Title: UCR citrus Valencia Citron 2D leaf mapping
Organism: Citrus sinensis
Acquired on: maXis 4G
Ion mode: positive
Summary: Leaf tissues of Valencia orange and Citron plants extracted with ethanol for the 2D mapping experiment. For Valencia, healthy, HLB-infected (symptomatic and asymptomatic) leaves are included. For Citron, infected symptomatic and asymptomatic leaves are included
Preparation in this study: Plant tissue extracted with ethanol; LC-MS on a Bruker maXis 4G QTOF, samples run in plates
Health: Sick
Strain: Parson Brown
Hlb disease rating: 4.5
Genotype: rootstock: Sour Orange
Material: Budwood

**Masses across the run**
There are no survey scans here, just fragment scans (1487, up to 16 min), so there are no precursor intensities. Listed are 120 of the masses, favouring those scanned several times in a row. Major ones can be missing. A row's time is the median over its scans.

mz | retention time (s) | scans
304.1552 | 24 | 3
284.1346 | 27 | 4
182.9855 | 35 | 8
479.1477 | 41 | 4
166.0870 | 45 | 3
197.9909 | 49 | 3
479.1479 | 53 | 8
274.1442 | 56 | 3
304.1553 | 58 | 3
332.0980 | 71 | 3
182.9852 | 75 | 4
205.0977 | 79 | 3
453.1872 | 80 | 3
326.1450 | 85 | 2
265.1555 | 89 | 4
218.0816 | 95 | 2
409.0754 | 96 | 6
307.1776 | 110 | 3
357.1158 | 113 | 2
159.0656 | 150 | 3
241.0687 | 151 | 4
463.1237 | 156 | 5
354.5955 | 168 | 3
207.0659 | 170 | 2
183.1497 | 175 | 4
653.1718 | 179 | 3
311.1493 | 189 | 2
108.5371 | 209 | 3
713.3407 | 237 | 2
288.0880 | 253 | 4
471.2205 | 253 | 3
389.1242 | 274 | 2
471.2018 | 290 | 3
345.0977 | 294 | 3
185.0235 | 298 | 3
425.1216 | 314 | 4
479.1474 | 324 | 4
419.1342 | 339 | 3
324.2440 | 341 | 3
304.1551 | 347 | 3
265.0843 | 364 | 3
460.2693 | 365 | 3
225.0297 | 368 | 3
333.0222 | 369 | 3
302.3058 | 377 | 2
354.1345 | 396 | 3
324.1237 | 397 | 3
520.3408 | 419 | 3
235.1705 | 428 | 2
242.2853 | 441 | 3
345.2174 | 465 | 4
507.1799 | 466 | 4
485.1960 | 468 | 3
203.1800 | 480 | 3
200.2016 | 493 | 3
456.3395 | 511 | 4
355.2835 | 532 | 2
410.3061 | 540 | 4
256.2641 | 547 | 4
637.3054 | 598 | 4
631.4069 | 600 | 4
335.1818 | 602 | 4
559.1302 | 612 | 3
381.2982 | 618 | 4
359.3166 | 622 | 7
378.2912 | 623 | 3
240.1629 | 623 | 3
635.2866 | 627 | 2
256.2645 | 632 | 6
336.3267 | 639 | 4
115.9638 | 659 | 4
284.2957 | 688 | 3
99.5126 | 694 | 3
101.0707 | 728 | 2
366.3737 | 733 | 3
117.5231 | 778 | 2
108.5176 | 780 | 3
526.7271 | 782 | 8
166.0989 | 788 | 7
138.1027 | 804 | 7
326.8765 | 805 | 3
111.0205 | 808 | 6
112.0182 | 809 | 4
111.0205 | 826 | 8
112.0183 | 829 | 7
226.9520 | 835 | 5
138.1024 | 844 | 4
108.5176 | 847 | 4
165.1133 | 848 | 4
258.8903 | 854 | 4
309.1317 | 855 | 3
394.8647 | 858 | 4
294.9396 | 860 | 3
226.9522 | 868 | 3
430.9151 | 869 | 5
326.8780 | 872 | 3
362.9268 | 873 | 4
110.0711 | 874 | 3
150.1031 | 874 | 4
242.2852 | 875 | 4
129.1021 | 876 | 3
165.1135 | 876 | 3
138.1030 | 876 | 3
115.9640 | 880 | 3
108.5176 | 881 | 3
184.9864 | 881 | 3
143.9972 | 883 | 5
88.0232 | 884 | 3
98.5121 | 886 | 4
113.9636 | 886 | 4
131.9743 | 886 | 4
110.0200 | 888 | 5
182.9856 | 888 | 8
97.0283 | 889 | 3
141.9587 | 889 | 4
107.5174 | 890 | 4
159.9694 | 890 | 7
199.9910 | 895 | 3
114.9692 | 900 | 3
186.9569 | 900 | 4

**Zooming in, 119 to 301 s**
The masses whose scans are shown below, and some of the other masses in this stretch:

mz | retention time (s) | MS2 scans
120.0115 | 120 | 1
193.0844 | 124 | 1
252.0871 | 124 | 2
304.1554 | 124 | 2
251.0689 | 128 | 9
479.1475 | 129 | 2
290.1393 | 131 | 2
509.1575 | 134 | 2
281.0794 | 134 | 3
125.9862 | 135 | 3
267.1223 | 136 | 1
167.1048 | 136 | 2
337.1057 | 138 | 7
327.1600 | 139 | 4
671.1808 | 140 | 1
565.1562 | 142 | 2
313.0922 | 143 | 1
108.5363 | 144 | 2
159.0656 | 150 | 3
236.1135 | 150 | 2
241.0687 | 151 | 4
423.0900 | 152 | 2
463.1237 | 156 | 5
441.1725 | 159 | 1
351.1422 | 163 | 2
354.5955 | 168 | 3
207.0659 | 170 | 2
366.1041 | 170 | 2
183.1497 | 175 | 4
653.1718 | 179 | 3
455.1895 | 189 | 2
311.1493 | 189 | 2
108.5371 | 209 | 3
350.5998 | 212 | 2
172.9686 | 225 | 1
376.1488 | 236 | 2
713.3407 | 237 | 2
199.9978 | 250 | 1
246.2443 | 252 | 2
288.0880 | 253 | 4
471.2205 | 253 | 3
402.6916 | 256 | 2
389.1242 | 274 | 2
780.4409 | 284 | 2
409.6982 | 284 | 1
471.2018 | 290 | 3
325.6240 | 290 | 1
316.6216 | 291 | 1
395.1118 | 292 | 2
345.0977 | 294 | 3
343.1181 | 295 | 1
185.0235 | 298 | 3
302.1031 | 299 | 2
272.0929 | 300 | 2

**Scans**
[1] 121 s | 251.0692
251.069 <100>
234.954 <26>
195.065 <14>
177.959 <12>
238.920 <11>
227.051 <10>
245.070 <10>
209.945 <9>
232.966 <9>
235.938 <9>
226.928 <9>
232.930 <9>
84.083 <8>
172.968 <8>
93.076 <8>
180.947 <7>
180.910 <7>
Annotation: Ion formula C14H12NaO3+; adduct and structure open. Another ion of the same compound would help confirm this.

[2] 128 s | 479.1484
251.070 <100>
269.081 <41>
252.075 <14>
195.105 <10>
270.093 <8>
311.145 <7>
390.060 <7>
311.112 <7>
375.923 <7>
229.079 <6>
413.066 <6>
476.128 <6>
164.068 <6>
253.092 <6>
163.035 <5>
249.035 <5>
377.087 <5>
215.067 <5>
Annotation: Tentative composition C28H24NaO6+. This scan alone may not settle the call.
Fragment ions: m/z 163.035 C7H8NaO3+; m/z 215.067 C11H12NaO3+; m/z 269.081 C16H13O4+; m/z 311.145 C23H19O+

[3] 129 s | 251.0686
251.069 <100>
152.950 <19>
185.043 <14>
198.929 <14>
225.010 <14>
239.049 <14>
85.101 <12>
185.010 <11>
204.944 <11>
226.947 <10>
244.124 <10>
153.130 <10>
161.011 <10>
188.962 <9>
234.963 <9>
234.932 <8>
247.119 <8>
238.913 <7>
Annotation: Tentative composition C14H12NaO3+. Another ion of the same compound would help confirm this. Some main peaks are unassigned, so the spectrum may be mixed.

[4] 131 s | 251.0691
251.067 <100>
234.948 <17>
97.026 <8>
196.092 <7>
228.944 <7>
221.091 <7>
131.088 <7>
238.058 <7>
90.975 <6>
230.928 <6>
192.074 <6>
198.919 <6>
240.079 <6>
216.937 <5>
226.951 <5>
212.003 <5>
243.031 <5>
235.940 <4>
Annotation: Tentative composition C14H12NaO3+. Another ion of the same compound would help confirm this.

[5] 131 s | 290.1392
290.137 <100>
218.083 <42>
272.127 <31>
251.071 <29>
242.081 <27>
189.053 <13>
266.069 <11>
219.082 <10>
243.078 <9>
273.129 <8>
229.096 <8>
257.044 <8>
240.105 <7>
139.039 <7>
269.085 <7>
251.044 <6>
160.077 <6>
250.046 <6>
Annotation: Tentative composition C16H20NO4+.

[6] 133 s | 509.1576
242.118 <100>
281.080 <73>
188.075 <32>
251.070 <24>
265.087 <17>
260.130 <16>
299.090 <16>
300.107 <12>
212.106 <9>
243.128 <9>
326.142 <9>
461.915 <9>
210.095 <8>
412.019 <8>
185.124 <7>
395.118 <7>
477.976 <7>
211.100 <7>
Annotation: Tentative composition C26H30KO8+. Another ion of the same compound would help confirm this.

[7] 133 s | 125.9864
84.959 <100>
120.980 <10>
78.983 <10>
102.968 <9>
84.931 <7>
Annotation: Reads as calcium adduct ion (CaC3H4NO2+).

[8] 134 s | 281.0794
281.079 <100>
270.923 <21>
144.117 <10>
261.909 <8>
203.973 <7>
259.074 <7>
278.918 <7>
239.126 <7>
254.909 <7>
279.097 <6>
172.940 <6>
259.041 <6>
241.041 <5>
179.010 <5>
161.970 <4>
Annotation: Ion formula C15H14NaO4+; adduct and structure open. Another ion of the same compound would help confirm this.

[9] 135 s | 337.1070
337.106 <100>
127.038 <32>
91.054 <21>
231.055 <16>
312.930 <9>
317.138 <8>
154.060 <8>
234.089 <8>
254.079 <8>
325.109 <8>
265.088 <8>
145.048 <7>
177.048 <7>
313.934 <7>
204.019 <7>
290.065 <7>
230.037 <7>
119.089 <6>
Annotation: Tentative composition C20H17O5+.

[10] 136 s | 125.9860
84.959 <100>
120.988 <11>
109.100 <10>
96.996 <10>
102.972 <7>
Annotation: Reads as calcium adduct ion (CaC3H4NO2+). This scan alone may not settle the call.

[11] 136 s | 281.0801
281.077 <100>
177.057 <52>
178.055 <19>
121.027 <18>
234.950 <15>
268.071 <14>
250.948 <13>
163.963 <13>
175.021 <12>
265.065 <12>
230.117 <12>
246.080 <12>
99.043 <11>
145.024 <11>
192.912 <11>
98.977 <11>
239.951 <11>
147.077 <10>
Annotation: Tentative composition C15H14NaO4+. Another ion of the same compound would help confirm this. Some main peaks are unassigned, so the spectrum may be mixed.

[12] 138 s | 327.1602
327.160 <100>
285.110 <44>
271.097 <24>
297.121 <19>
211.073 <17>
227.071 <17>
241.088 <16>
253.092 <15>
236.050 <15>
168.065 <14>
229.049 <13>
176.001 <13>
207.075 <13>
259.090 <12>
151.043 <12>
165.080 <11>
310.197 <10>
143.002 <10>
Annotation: Tentative composition C20H23O4+.

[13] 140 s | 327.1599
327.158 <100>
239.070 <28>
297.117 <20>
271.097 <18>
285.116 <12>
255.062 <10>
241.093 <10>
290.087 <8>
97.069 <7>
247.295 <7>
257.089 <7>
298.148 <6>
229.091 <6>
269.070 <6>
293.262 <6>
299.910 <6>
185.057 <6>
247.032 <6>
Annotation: Tentative composition C20H23O4+.

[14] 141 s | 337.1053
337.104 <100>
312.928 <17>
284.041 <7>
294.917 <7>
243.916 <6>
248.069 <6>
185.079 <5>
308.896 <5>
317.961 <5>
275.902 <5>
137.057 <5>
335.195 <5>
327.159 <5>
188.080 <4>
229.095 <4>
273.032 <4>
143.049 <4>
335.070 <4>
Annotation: Ion formula C18H18NaO5+; adduct and structure open. Another ion of the same compound would help confirm this.

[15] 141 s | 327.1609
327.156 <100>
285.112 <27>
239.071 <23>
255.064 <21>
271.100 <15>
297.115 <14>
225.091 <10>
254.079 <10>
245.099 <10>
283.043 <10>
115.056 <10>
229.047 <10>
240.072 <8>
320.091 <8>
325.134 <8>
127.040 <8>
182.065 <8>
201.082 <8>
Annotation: Tentative composition C20H23O4+. This scan alone may not settle the call.

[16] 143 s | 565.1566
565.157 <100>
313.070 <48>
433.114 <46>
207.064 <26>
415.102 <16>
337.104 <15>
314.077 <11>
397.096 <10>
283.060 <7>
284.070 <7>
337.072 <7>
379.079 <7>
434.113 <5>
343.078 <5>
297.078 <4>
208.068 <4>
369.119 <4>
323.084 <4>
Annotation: C26H29O14+; most likely C26H28O14 as [M+H]+. No structure assigned.
Fragment ions: m/z 207.064 C11H11O4+; m/z 283.060 C16H11O5+; m/z 297.078 C17H13O5+; m/z 313.070 C17H13O6+; m/z 323.084 C8H19O13+; m/z 337.072 C19H13O6+; m/z 337.104 C20H17O5+; m/z 343.078 C18H15O7+; m/z 369.119 C17H21O9+; m/z 397.096 C14H21O13+; m/z 415.102 C21H19O9+; m/z 433.114 C21H21O10+
Possible structures for C26H28O14 [M+H]+ (probability): O=c1cc(-c2ccc(O)cc2)oc2c(C3OC(CO)C(O)C(O)C3OC3OCC(O)C(O)C3O)c(O)cc(O)c12 0.06; O=c1cc(-c2ccc(O)cc2)oc2c(C3OC(CO)C(O)C(O)C3OC3OC(CO)C(O)C3O)c(O)cc(O)c12 0.04; other 0.90

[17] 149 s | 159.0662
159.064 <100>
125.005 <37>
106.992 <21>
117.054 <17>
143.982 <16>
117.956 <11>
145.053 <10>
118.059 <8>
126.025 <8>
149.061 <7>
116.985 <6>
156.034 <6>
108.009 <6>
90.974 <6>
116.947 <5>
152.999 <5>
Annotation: Tentative composition C7H11O4+. This scan alone may not settle the call.

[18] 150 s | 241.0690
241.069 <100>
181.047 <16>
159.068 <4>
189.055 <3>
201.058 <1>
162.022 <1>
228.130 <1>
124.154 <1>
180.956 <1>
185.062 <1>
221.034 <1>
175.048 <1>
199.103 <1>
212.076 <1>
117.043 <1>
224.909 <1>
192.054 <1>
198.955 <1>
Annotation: [M+Na]+ of C9H14O6; a weak lead is triacetin, CC(=O)OCC(COC(C)=O)OC(C)=O or something close to it.
Fragment ions: m/z 181.047 C7H10NaO4+ (C2H4O2 lost); m/z 241.069 precursor
Possible structures for C9H14O6 [M+Na]+ (probability): triacetin, CC(=O)OCC(COC(C)=O)OC(C)=O 0.43; dimethyl 3-acetyloxypentanedioate, COC(=O)CC(CC(=O)OC)OC(C)=O 0.07; other 0.50

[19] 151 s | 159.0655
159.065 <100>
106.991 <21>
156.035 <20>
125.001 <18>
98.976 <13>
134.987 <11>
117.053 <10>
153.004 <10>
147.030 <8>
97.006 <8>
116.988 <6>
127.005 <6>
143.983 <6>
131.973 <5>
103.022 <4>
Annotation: Tentative composition C7H11O4+.

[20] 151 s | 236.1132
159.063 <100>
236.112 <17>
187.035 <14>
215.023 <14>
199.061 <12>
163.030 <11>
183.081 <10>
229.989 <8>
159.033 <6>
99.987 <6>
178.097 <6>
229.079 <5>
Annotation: Comes out with scan 18, and the two masses fit one molecule, C9H14O6, as [M+Na]+ there and [M+NH4]+ here. So this ion is probably C9H18NO6+.

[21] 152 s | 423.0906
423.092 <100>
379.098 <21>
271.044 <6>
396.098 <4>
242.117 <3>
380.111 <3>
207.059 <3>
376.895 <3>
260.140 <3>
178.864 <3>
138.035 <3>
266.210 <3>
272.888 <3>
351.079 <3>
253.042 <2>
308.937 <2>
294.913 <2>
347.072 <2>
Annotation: Tentative composition C17H20NaO11+. This scan alone may not settle the call.

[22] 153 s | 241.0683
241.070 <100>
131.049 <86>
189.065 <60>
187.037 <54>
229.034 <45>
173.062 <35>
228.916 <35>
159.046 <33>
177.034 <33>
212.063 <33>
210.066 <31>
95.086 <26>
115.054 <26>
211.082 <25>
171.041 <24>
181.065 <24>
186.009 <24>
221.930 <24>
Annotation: Ion formula C9H14NaO6+; adduct and structure open. This scan alone may not settle the call. Some main peaks are unassigned, so the spectrum may be mixed.

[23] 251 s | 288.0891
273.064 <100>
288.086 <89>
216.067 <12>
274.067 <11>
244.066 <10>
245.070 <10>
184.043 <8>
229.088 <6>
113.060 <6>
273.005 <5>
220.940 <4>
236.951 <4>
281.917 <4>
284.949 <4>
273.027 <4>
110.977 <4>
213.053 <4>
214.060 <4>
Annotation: C15H14NO5+; most likely C15H13NO5 as [M+H]+. No structure assigned. This scan alone may not settle the call.
Fragment ions: m/z 113.060 C6H9O2+; m/z 216.067 C12H10NO3+ (C3H4O2 lost); m/z 288.086 precursor

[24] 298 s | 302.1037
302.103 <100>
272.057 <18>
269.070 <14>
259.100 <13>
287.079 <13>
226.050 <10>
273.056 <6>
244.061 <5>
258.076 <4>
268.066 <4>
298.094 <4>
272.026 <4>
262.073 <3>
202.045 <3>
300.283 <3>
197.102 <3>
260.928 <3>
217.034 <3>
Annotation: Tentative composition C16H16NO5+.

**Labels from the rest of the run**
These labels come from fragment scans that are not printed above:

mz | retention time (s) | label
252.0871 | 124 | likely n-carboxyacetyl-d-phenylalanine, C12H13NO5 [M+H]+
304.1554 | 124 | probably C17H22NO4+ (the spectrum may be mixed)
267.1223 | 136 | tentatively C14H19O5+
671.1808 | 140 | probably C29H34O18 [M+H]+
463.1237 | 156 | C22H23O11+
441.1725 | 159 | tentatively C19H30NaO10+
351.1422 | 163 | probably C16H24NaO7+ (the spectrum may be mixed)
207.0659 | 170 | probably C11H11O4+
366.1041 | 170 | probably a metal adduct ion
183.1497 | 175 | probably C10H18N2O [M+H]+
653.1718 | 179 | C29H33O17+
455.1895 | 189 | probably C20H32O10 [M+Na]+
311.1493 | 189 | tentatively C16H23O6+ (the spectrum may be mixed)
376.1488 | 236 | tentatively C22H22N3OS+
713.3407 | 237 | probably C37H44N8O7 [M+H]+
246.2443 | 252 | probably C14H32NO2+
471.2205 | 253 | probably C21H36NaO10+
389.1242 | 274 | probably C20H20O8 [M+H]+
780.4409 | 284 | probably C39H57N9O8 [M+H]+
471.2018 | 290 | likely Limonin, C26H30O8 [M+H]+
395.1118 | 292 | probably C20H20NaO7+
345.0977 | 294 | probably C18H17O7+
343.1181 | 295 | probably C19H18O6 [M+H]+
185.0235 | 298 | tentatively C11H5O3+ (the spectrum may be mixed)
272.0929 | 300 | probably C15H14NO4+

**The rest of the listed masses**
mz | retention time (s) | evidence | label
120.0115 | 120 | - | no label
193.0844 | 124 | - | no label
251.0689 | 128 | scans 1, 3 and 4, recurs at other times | probably C14H12NaO3+ (perhaps background, or a peak's tail)
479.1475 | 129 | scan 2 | tentatively C28H24NaO6+
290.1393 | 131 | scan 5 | tentatively C16H20NO4+
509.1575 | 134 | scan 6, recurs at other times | tentatively C26H30KO8+ (perhaps background, or a peak's tail)
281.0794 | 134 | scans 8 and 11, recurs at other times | probably C15H14NaO4+ (perhaps background, or a peak's tail)
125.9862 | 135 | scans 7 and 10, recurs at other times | probably a calcium adduct ion (perhaps background, or a peak's tail)
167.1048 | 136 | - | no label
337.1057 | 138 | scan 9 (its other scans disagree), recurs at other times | tentatively C20H17O5+ (perhaps background, or a peak's tail)
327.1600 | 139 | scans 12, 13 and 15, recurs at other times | tentatively C20H23O4+ (perhaps background, or a peak's tail)
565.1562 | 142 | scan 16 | probably C26H28O14 [M+H]+
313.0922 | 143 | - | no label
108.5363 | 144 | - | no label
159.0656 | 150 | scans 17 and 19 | tentatively C7H11O4+
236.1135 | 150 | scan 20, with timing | probably [M+NH4]+ of the molecule that gives 241.0687 (tentatively triacetin or an isomer)
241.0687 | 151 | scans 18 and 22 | tentatively triacetin or an isomer, C9H14O6 [M+Na]+
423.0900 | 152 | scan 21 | tentatively C17H20NaO11+
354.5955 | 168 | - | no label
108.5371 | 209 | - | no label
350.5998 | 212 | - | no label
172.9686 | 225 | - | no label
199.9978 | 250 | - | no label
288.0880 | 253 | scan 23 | probably C15H13NO5 [M+H]+
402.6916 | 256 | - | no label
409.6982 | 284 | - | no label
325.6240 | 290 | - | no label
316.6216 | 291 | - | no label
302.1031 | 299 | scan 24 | tentatively C16H16NO5+

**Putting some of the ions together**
- At 151 s, 2 masses probably come from one molecule, tentatively triacetin or an isomer (C9H14O6): 241.0687 [M+Na]+ and 236.1135 [M+NH4]+.